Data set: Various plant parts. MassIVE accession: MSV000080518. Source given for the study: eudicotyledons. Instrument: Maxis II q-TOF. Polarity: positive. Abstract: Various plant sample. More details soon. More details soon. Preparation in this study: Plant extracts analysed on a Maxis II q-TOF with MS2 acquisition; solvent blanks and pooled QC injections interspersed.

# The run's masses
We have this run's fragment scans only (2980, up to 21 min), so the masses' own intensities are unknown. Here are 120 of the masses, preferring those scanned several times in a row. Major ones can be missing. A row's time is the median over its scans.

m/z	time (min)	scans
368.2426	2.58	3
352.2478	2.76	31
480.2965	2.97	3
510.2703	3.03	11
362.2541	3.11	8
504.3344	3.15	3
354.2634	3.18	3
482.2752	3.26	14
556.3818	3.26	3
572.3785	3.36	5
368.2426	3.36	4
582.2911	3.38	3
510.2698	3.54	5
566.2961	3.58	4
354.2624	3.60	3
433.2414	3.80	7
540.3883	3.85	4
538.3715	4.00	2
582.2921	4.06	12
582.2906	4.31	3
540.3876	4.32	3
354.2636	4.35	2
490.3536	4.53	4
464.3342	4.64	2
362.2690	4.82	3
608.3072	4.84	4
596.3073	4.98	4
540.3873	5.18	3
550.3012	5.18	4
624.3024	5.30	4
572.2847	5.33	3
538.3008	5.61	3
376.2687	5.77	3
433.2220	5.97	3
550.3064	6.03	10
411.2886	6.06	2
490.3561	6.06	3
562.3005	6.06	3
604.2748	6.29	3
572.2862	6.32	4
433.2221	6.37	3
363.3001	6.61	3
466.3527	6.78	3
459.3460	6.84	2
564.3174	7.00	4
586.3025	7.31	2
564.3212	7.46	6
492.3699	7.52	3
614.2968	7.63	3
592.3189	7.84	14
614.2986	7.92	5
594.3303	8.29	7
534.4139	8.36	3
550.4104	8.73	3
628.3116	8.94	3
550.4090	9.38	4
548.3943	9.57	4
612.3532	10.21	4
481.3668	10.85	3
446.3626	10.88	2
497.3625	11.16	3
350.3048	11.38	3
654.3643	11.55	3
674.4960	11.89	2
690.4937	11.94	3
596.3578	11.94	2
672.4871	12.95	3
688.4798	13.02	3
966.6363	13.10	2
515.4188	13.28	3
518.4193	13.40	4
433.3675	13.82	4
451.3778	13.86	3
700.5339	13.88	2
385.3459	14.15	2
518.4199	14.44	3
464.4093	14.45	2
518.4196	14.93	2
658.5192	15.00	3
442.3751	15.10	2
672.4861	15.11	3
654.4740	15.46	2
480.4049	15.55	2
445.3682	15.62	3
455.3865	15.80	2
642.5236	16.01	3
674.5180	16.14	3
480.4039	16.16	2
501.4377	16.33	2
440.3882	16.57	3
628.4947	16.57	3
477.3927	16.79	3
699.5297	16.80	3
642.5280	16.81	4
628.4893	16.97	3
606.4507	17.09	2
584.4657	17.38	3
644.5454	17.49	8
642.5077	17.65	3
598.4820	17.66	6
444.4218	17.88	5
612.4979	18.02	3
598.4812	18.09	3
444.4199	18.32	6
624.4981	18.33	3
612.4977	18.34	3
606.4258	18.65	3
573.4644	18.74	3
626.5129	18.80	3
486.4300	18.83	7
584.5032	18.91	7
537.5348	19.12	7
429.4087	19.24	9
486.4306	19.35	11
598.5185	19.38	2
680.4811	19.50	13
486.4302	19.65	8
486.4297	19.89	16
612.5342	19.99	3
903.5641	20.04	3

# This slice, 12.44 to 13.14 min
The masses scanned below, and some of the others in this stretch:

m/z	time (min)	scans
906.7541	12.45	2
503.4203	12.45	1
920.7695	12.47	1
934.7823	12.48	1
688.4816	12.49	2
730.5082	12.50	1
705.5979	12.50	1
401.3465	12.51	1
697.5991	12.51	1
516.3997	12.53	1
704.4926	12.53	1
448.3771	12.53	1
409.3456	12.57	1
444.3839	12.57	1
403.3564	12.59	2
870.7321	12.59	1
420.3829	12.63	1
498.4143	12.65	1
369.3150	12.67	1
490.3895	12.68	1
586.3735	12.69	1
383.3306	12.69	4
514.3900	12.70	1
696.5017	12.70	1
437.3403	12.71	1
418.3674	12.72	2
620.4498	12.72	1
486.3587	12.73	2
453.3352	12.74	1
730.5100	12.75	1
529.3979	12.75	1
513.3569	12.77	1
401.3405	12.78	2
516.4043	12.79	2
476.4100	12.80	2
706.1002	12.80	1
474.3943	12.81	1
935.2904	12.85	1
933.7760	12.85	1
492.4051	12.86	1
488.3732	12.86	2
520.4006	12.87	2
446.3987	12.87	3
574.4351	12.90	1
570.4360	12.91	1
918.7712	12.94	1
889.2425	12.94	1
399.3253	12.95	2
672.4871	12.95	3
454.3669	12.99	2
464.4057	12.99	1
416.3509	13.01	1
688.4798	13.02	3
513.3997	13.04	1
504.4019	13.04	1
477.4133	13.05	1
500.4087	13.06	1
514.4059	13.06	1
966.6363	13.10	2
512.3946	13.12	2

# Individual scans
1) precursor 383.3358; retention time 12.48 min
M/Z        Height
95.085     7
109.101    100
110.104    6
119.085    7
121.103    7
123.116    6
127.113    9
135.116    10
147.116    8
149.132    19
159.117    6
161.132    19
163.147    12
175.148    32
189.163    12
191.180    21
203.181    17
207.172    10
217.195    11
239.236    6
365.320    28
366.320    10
Tentative composition C27H43O+.
Fragment ions:
  95.085 C7H11+
  109.101 C8H13+
  119.085 C9H11+
  127.113 C8H15O+
  147.116 C11H15+
  159.117 C12H15+
  175.148 C13H19+
  207.172 C14H23O+ (loss of C13H20)
  217.195 C16H25+ (loss of C11H18O)
  239.236 C16H31O+ (loss of C11H12)
  365.320 C27H41+ (loss of H2O)

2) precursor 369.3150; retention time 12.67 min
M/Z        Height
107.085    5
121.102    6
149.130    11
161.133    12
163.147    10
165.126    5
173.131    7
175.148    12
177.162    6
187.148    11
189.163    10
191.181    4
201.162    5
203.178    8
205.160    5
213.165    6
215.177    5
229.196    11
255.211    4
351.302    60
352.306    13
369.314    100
Ion formula C26H41O+; adduct and structure open.
Fragment ions:
  107.085 C8H11+
  165.126 C11H17O+
  173.131 C13H17+ (loss of C13H24O)
  175.148 C13H19+ (loss of C13H22O)
  177.162 C13H21+ (loss of C13H20O)
  187.148 C14H19+ (loss of C12H22O)
  201.162 C15H21+ (loss of C11H20O)
  205.160 C14H21O+ (loss of C12H20)
  213.165 C16H21+ (loss of C10H20O)
  215.177 C16H23+ (loss of C10H18O)
  229.196 C17H25+ (loss of C9H16O)
  255.211 C19H27+ (loss of C7H14O)
  351.302 C26H39+ (loss of H2O)
  369.314 C26H41O+ precursor

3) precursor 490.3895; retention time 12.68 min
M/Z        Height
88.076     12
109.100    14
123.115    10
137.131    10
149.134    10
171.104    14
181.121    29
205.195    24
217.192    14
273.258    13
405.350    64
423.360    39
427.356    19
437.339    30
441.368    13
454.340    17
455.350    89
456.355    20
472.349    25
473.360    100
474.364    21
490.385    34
Tentative composition C30H52NO4+.
Fragment ions:
  88.076 C4H10NO+
  109.100 C8H13+
  137.131 C10H17+
  181.121 C11H17O2+
  205.195 C15H25+
  273.258 C20H33+
  427.356 C29H47O2+ (loss of CH5NO2)
  437.339 C30H45O2+ (loss of 2 H2O + NH3)
  455.350 C30H47O3+ (loss of H2O + NH3)
  473.360 C30H49O4+ (loss of NH3)
  490.385 C30H52NO4+ precursor

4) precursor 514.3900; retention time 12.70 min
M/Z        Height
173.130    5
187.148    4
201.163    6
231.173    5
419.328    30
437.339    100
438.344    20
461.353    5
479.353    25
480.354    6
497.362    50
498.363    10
Tentative composition C32H52NO4+.
Fragment ions:
  173.130 C13H17+
  187.148 C14H19+
  201.163 C15H21+
  231.173 C16H23O+
  419.328 C30H43O+
  437.339 C30H45O2+ (loss of C2H7NO2)
  479.353 C32H47O3+ (loss of H2O + NH3)
  497.362 C32H49O4+ (loss of NH3)

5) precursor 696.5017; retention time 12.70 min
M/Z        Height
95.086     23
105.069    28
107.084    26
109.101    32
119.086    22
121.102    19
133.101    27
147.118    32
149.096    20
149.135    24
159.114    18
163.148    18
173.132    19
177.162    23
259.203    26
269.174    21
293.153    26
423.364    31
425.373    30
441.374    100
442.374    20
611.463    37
Low-mass fragments fit 95.086 C7H11+. No confident formula. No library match.

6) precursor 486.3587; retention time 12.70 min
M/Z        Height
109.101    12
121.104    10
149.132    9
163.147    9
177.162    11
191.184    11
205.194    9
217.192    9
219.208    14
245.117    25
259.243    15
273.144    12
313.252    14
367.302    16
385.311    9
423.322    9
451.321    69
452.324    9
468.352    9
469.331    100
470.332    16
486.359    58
Tentative composition C30H48NO4+.
Fragment ions:
  109.101 C8H13+
  177.162 C13H21+
  205.194 C15H25+
  217.192 C16H25+
  219.208 C16H27+
  245.117 C15H17O3+
  259.243 C19H31+
  313.252 C22H33O+ (loss of C8H15NO3)
  367.302 C26H39O+ (loss of C4H9NO3)
  385.311 C26H41O2+ (loss of C4H7NO2)
  423.322 C29H43O2+ (loss of CH5NO2)
  451.321 C30H43O3+ (loss of H2O + NH3)
  468.352 C30H46NO3+ (loss of H2O)
  469.331 C30H45O4+ (loss of NH3)
  486.359 C30H48NO4+ precursor

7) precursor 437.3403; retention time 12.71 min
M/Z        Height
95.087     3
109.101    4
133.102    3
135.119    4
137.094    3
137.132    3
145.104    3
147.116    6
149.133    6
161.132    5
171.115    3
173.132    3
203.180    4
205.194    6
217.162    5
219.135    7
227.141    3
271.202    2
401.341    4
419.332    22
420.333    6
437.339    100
Tentative composition C30H45O2+.
Fragment ions:
  95.087 C7H11+
  109.101 C8H13+
  133.102 C10H13+
  137.094 C9H13O+
  137.132 C10H17+
  147.116 C11H15+
  171.115 C13H15+
  173.132 C13H17+
  205.194 C15H25+
  219.135 C14H19O2+
  227.141 C16H19O+
  419.332 C30H43O+ (loss of H2O)
  437.339 C30H45O2+ precursor

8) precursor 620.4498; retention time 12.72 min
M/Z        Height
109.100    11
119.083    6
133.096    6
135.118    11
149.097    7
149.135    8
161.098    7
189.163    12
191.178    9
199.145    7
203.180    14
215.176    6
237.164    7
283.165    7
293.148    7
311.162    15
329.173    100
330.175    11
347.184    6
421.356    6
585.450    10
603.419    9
Tentative composition C36H62NO7+.
Fragment ions:
  109.100 C8H13+
  149.097 C10H13O+
  237.164 C18H21+
  283.165 C19H23O2+
  311.162 C20H23O3+
  329.173 C20H25O4+
  347.184 C20H27O5+
  603.419 C36H59O7+ (loss of NH3)

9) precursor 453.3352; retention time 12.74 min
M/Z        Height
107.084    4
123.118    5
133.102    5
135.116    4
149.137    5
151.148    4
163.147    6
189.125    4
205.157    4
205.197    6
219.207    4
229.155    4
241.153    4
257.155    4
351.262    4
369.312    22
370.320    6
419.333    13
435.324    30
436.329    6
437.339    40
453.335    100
Tentative composition C30H45O3+.
Fragment ions:
  107.084 C8H11+
  133.102 C10H13+
  151.148 C11H19+
  189.125 C13H17O+
  205.157 C14H21O+
  205.197 C15H25+
  257.155 C17H21O2+ (loss of C13H24O)
  369.312 C26H41O+ (loss of C4H4O2)
  435.324 C30H43O2+ (loss of H2O)
  453.335 C30H45O3+ precursor

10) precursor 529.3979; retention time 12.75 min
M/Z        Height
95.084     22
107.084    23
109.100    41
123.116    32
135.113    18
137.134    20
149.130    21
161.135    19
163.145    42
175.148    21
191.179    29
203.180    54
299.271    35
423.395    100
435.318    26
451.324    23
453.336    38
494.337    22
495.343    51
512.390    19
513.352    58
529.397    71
No confident formula. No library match.

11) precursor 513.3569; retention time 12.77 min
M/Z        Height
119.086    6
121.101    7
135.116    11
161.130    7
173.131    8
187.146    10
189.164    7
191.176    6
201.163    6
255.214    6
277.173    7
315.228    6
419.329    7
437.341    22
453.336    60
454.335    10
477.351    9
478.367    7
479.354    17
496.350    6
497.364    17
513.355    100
Tentative composition C32H49O5+.
Fragment ions:
  119.086 C9H11+
  173.131 C13H17+
  187.146 C14H19+
  201.163 C15H21+
  315.228 C21H31O2+ (loss of C11H18O3)
  419.329 C30H43O+ (loss of C2H6O4)
  437.341 C30H45O2+ (loss of C2H4O3)
  453.336 C30H45O3+ (loss of C2H4O2)
  513.355 C32H49O5+ precursor

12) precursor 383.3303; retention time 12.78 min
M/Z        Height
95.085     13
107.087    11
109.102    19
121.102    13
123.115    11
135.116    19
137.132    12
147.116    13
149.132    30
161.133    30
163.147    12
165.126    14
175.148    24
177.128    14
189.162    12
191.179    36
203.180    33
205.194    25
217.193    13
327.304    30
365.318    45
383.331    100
Ion formula C27H43O+; adduct and structure open.
Fragment ions:
  95.085 C7H11+
  107.087 C8H11+
  109.102 C8H13+
  137.132 C10H17+
  147.116 C11H15+
  165.126 C11H17O+
  175.148 C13H19+
  177.128 C12H17O+
  205.194 C15H25+ (loss of C12H18O)
  217.193 C16H25+ (loss of C11H18O)
  327.304 C24H39+ (loss of C3H4O)
  365.318 C27H41+ (loss of H2O)
  383.331 C27H43O+ precursor

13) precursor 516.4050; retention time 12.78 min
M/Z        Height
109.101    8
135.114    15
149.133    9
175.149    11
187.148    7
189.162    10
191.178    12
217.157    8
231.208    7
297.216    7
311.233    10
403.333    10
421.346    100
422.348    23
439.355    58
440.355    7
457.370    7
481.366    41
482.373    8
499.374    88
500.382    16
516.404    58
Tentative composition C32H54NO4+. Another ion of the same compound would help confirm this.
Fragment ions:
  109.101 C8H13+
  175.149 C13H19+
  187.148 C14H19+
  217.157 C15H21O+
  231.208 C17H27+
  403.333 C30H43+
  421.346 C30H45O+
  439.355 C30H47O2+ (loss of C2H7NO2)
  440.355 C29H46NO2+ (loss of C3H8O2)
  457.370 C30H49O3+ (loss of C2H5NO)
  481.366 C32H49O3+ (loss of H2O + NH3)
  499.374 C32H51O4+ (loss of NH3)
  516.404 C32H54NO4+ precursor

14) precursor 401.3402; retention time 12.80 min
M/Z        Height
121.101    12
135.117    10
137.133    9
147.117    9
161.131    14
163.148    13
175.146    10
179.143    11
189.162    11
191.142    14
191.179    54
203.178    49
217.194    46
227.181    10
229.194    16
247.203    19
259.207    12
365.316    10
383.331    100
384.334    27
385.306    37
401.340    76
Ion formula C27H45O2+; adduct and structure open.
Fragment ions:
  137.133 C10H17+
  147.117 C11H15+
  175.146 C13H19+
  179.143 C12H19O+
  191.142 C13H19O+
  217.194 C16H25+ (loss of C11H20O2)
  227.181 C17H23+ (loss of C10H22O2)
  229.194 C17H25+ (loss of C10H20O2)
  247.203 C17H27O+ (loss of C10H18O)
  259.207 C18H27O+ (loss of C9H18O)
  365.316 C27H41+ (loss of 2 H2O)
  383.331 C27H43O+ (loss of H2O)
  385.306 C26H41O2+ (loss of CH4)
  401.340 C27H45O2+ precursor

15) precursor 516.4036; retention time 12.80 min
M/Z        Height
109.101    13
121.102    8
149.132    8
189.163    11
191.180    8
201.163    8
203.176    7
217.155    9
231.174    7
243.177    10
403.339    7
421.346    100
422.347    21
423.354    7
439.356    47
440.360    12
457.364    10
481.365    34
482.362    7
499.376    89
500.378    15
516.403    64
C32H54NO4+; most likely C32H50O4 as [M+NH4]+. No structure assigned.
Fragment ions:
  109.101 C8H13+
  201.163 C15H21+
  231.174 C16H23O+
  403.339 C30H43+
  421.346 C30H45O+
  439.356 C30H47O2+ (loss of C2H7NO2)
  457.364 C30H49O3+ (loss of C2H5NO)
  481.365 C32H49O3+ (loss of H2O + NH3)
  482.362 C31H48NO3+
  499.376 C32H51O4+ (loss of NH3)
  516.403 C32H54NO4+ precursor

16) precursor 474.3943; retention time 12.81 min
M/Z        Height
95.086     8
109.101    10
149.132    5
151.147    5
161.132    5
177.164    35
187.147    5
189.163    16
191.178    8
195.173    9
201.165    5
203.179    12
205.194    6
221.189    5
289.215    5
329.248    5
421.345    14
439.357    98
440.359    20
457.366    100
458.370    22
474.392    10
C30H52NO3+; most likely C30H48O3 as [M+NH4]+. No structure assigned.
Fragment ions:
  95.086 C7H11+
  109.101 C8H13+
  151.147 C11H19+
  177.164 C13H21+
  187.147 C14H19+
  195.173 C13H23O+
  201.165 C15H21+
  205.194 C15H25+
  221.189 C15H25O+
  289.215 C19H29O2+ (loss of C11H23NO)
  329.248 C22H33O2+ (loss of C8H19NO)
  421.345 C30H45O+ (loss of 2 H2O + NH3)
  439.357 C30H47O2+ (loss of H2O + NH3)
  457.366 C30H49O3+ (loss of NH3)
  474.392 C30H52NO3+ precursor

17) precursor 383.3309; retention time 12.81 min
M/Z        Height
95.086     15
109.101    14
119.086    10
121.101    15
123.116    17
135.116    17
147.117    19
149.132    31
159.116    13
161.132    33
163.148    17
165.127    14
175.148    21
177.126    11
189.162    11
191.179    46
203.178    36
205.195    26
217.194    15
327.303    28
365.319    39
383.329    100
Ion formula C27H43O+; adduct and structure open.
Fragment ions:
  95.086 C7H11+
  109.101 C8H13+
  119.086 C9H11+
  147.117 C11H15+
  159.116 C12H15+
  165.127 C11H17O+
  175.148 C13H19+
  177.126 C12H17O+
  205.195 C15H25+ (loss of C12H18O)
  217.194 C16H25+ (loss of C11H18O)
  327.303 C24H39+ (loss of C3H4O)
  365.319 C27H41+ (loss of H2O)
  383.329 C27H43O+ precursor

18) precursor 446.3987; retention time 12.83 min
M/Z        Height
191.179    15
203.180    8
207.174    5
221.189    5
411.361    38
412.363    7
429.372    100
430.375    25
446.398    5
Ion formula C29H52NO2+; adduct and structure open.
Fragment ions:
  207.174 C14H23O+
  221.189 C15H25O+
  411.361 C29H47O+ (loss of H2O + NH3)
  429.372 C29H49O2+ (loss of NH3)
  446.398 C29H52NO2+ precursor

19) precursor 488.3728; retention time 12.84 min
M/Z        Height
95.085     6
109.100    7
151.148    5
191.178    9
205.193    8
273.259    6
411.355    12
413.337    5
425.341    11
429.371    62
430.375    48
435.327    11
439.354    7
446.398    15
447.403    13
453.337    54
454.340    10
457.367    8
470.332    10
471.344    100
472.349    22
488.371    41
C30H50NO4+; most likely C30H46O4 as [M+NH4]+. No structure assigned.
Fragment ions:
  95.085 C7H11+
  109.100 C8H13+
  151.148 C11H19+
  205.193 C15H25+
  273.259 C20H33+
  413.337 C28H45O2+ (loss of C2H5NO2)
  425.341 C29H45O2+ (loss of CH5NO2)
  429.371 C29H49O2+ (loss of CHNO2)
  435.327 C30H43O2+ (loss of 2 H2O + NH3)
  453.337 C30H45O3+ (loss of H2O + NH3)
  471.344 C30H47O4+ (loss of NH3)
  488.371 C30H50NO4+ precursor
Candidates for C30H46O4 [M+NH4]+, with the chance of each:
  enoxolone, CC1(C(=O)O)CCC2(C)CCC3(C)C(=CC(=O)C4C5(C)CCC(O)C(C)(C)C5CCC43C)C2C1 (37%)
  CC1OC(=O)CCC2C1(C)CCC1C2(C)CCC23C(=O)OC(CC4(C)CCC(C)(C)CC42)C13C (13%)
  Gypsogenin, CC1(C)CCC2(C(=O)O)CCC3(C)C(=CCC4C5(C)CCC(O)C(C)(C=O)C5CCC43C)C2C1 (3%)
  other (47%)

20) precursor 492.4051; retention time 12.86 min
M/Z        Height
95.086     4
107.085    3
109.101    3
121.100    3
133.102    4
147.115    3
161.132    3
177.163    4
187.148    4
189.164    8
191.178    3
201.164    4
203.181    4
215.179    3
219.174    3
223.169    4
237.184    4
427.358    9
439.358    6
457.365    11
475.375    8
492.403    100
Ion formula C30H54NO4+; adduct and structure open.
Fragment ions:
  95.086 C7H11+
  107.085 C8H11+
  109.101 C8H13+
  133.102 C10H13+
  147.115 C11H15+
  177.163 C13H21+
  187.148 C14H19+
  201.164 C15H21+
  215.179 C16H23+
  219.174 C15H23O+
  223.169 C14H23O2+
  237.184 C15H25O2+
  427.358 C29H47O2+
  439.358 C30H47O2+ (loss of 2 H2O + NH3)
  457.365 C30H49O3+ (loss of H2O + NH3)
  475.375 C30H51O4+ (loss of NH3)
  492.403 C30H54NO4+ precursor

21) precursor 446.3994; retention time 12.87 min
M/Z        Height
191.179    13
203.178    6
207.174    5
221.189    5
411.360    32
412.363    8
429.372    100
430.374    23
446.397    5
C29H52NO2+; most likely C29H48O2 as [M+NH4]+. No structure assigned.
Fragment ions:
  207.174 C14H23O+
  221.189 C15H25O+
  411.360 C29H47O+ (loss of H2O + NH3)
  429.372 C29H49O2+ (loss of NH3)
  446.397 C29H52NO2+ precursor

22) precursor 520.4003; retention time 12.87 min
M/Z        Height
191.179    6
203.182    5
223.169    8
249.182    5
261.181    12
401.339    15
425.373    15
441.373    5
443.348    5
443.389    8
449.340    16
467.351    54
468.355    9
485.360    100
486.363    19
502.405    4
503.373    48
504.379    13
C31H54NO5+; most likely C31H50O5 as [M+NH4]+. No structure assigned.
Fragment ions:
  223.169 C14H23O2+
  249.182 C16H25O2+
  401.339 C27H45O2+ (loss of C4H9NO3)
  425.373 C30H49O+ (loss of CH5NO4)
  441.373 C30H49O2+ (loss of CH5NO3)
  443.348 C29H47O3+ (loss of C2H7NO2)
  443.389 C30H51O2+ (loss of CH3NO3)
  449.340 C31H45O2+
  467.351 C31H47O3+ (loss of 2 H2O + NH3)
  485.360 C31H49O4+ (loss of H2O + NH3)
  503.373 C31H51O5+ (loss of NH3)

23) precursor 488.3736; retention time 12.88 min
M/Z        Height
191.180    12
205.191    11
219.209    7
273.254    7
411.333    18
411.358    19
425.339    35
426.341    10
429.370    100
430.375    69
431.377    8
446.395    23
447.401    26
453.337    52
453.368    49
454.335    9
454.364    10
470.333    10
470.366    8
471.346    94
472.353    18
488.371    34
Ion formula C30H50NO4+; adduct and structure open.
Fragment ions:
  219.209 C16H27+
  273.254 C20H33+
  411.358 C29H47O+ (loss of CH3NO3)
  425.339 C29H45O2+ (loss of CH5NO2)
  429.370 C29H49O2+ (loss of CHNO2)
  453.337 C30H45O3+ (loss of H2O + NH3)
  454.335 C29H44NO3+
  470.366 C30H48NO3+ (loss of H2O)
  471.346 C30H47O4+ (loss of NH3)
  488.371 C30H50NO4+ precursor

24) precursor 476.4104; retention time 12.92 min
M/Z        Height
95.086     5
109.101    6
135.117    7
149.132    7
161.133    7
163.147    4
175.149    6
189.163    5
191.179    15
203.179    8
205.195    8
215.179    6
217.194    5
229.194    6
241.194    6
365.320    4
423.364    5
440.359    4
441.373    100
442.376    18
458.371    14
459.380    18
Ion formula C30H54NO3+; adduct and structure open.
Fragment ions:
  95.086 C7H11+
  109.101 C8H13+
  175.149 C13H19+
  205.195 C15H25+
  215.179 C16H23+
  217.194 C16H25+
  229.194 C17H25+
  241.194 C18H25+
  365.320 C27H41+
  423.364 C30H47O+ (loss of 2 H2O + NH3)
  441.373 C30H49O2+ (loss of H2O + NH3)
  459.380 C30H51O3+ (loss of NH3)

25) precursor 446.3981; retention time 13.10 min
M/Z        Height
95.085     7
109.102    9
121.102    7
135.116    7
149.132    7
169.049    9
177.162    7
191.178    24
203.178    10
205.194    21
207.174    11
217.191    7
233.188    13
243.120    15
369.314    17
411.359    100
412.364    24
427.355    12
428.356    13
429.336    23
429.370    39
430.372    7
C29H52NO2+; most likely C29H48O2 as [M+NH4]+. No structure assigned.
Fragment ions:
  95.085 C7H11+
  109.102 C8H13+
  177.162 C13H21+
  205.194 C15H25+
  207.174 C14H23O+
  233.188 C16H25O+
  369.314 C26H41O+
  411.359 C29H47O+ (loss of H2O + NH3)
  429.370 C29H49O2+ (loss of NH3)

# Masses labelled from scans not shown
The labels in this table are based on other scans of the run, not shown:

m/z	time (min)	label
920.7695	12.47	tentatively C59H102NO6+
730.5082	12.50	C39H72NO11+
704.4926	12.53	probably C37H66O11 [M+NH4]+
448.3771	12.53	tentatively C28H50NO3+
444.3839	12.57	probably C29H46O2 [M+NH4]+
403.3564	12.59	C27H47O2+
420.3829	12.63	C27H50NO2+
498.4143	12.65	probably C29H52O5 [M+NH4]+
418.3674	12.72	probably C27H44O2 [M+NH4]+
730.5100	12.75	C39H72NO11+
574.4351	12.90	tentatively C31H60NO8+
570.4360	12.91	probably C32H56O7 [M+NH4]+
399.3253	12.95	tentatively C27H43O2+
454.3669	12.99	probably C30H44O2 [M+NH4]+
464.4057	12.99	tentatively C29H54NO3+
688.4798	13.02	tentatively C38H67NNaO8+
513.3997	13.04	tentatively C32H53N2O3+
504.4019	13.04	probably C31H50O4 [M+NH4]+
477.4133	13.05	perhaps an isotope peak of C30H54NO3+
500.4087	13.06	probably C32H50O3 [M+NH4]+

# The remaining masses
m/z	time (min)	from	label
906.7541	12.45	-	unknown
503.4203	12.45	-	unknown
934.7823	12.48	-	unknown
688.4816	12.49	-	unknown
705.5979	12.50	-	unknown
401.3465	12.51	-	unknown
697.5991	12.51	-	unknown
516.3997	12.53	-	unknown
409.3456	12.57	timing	probably [M+H-H2O]+ of the molecule that gives 444.3839 (C29H46O2)
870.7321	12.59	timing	probably [2M+NH4]+ of the molecule that gives 444.3839 (C29H46O2)
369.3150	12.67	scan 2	C26H41O+
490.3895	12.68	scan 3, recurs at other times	tentatively C30H52NO4+ (perhaps background, or a peak's tail)
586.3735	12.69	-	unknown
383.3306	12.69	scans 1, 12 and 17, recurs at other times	tentatively C27H43O+ (perhaps background, or a peak's tail)
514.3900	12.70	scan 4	tentatively C32H52NO4+
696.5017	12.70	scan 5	unknown
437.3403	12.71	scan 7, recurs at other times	tentatively C30H45O2+ (perhaps background, or a peak's tail)
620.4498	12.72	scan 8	tentatively C36H62NO7+
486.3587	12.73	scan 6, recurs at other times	tentatively C30H48NO4+ (perhaps background, or a peak's tail)
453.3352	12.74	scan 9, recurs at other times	tentatively C30H45O3+ (perhaps background, or a peak's tail)
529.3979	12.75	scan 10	unknown
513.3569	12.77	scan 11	tentatively C32H49O5+
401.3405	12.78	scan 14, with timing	probably [M+H]+ of the molecule that gives 418.3674 (C27H44O2)
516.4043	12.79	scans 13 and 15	probably C32H50O4 [M+NH4]+
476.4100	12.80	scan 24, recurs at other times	C30H54NO3+ (perhaps background, or a peak's tail)
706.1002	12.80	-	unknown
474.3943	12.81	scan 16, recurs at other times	probably C30H48O3 [M+NH4]+ (perhaps background, or a peak's tail)
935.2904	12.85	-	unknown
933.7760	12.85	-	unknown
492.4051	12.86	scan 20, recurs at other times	C30H54NO4+ (perhaps background, or a peak's tail)
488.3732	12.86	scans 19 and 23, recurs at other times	probably C30H46O4 [M+NH4]+ (perhaps background, or a peak's tail)
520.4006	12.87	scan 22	probably C31H50O5 [M+NH4]+
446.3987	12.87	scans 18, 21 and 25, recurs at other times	probably C29H48O2 [M+NH4]+ (perhaps background, or a peak's tail)
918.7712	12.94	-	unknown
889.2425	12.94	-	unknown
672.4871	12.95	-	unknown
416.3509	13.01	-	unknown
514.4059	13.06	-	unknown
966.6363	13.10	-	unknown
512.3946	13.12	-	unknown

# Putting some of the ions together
- At 12.57 min, 3 masses probably come from one molecule, C29H46O2: 444.3839 [M+NH4]+, 409.3456 [M+H-H2O]+ and 870.7321 [2M+NH4]+.
- At 12.72 min, 2 masses probably come from one molecule, C27H44O2: 418.3674 [M+NH4]+ and 401.3405 [M+H]+.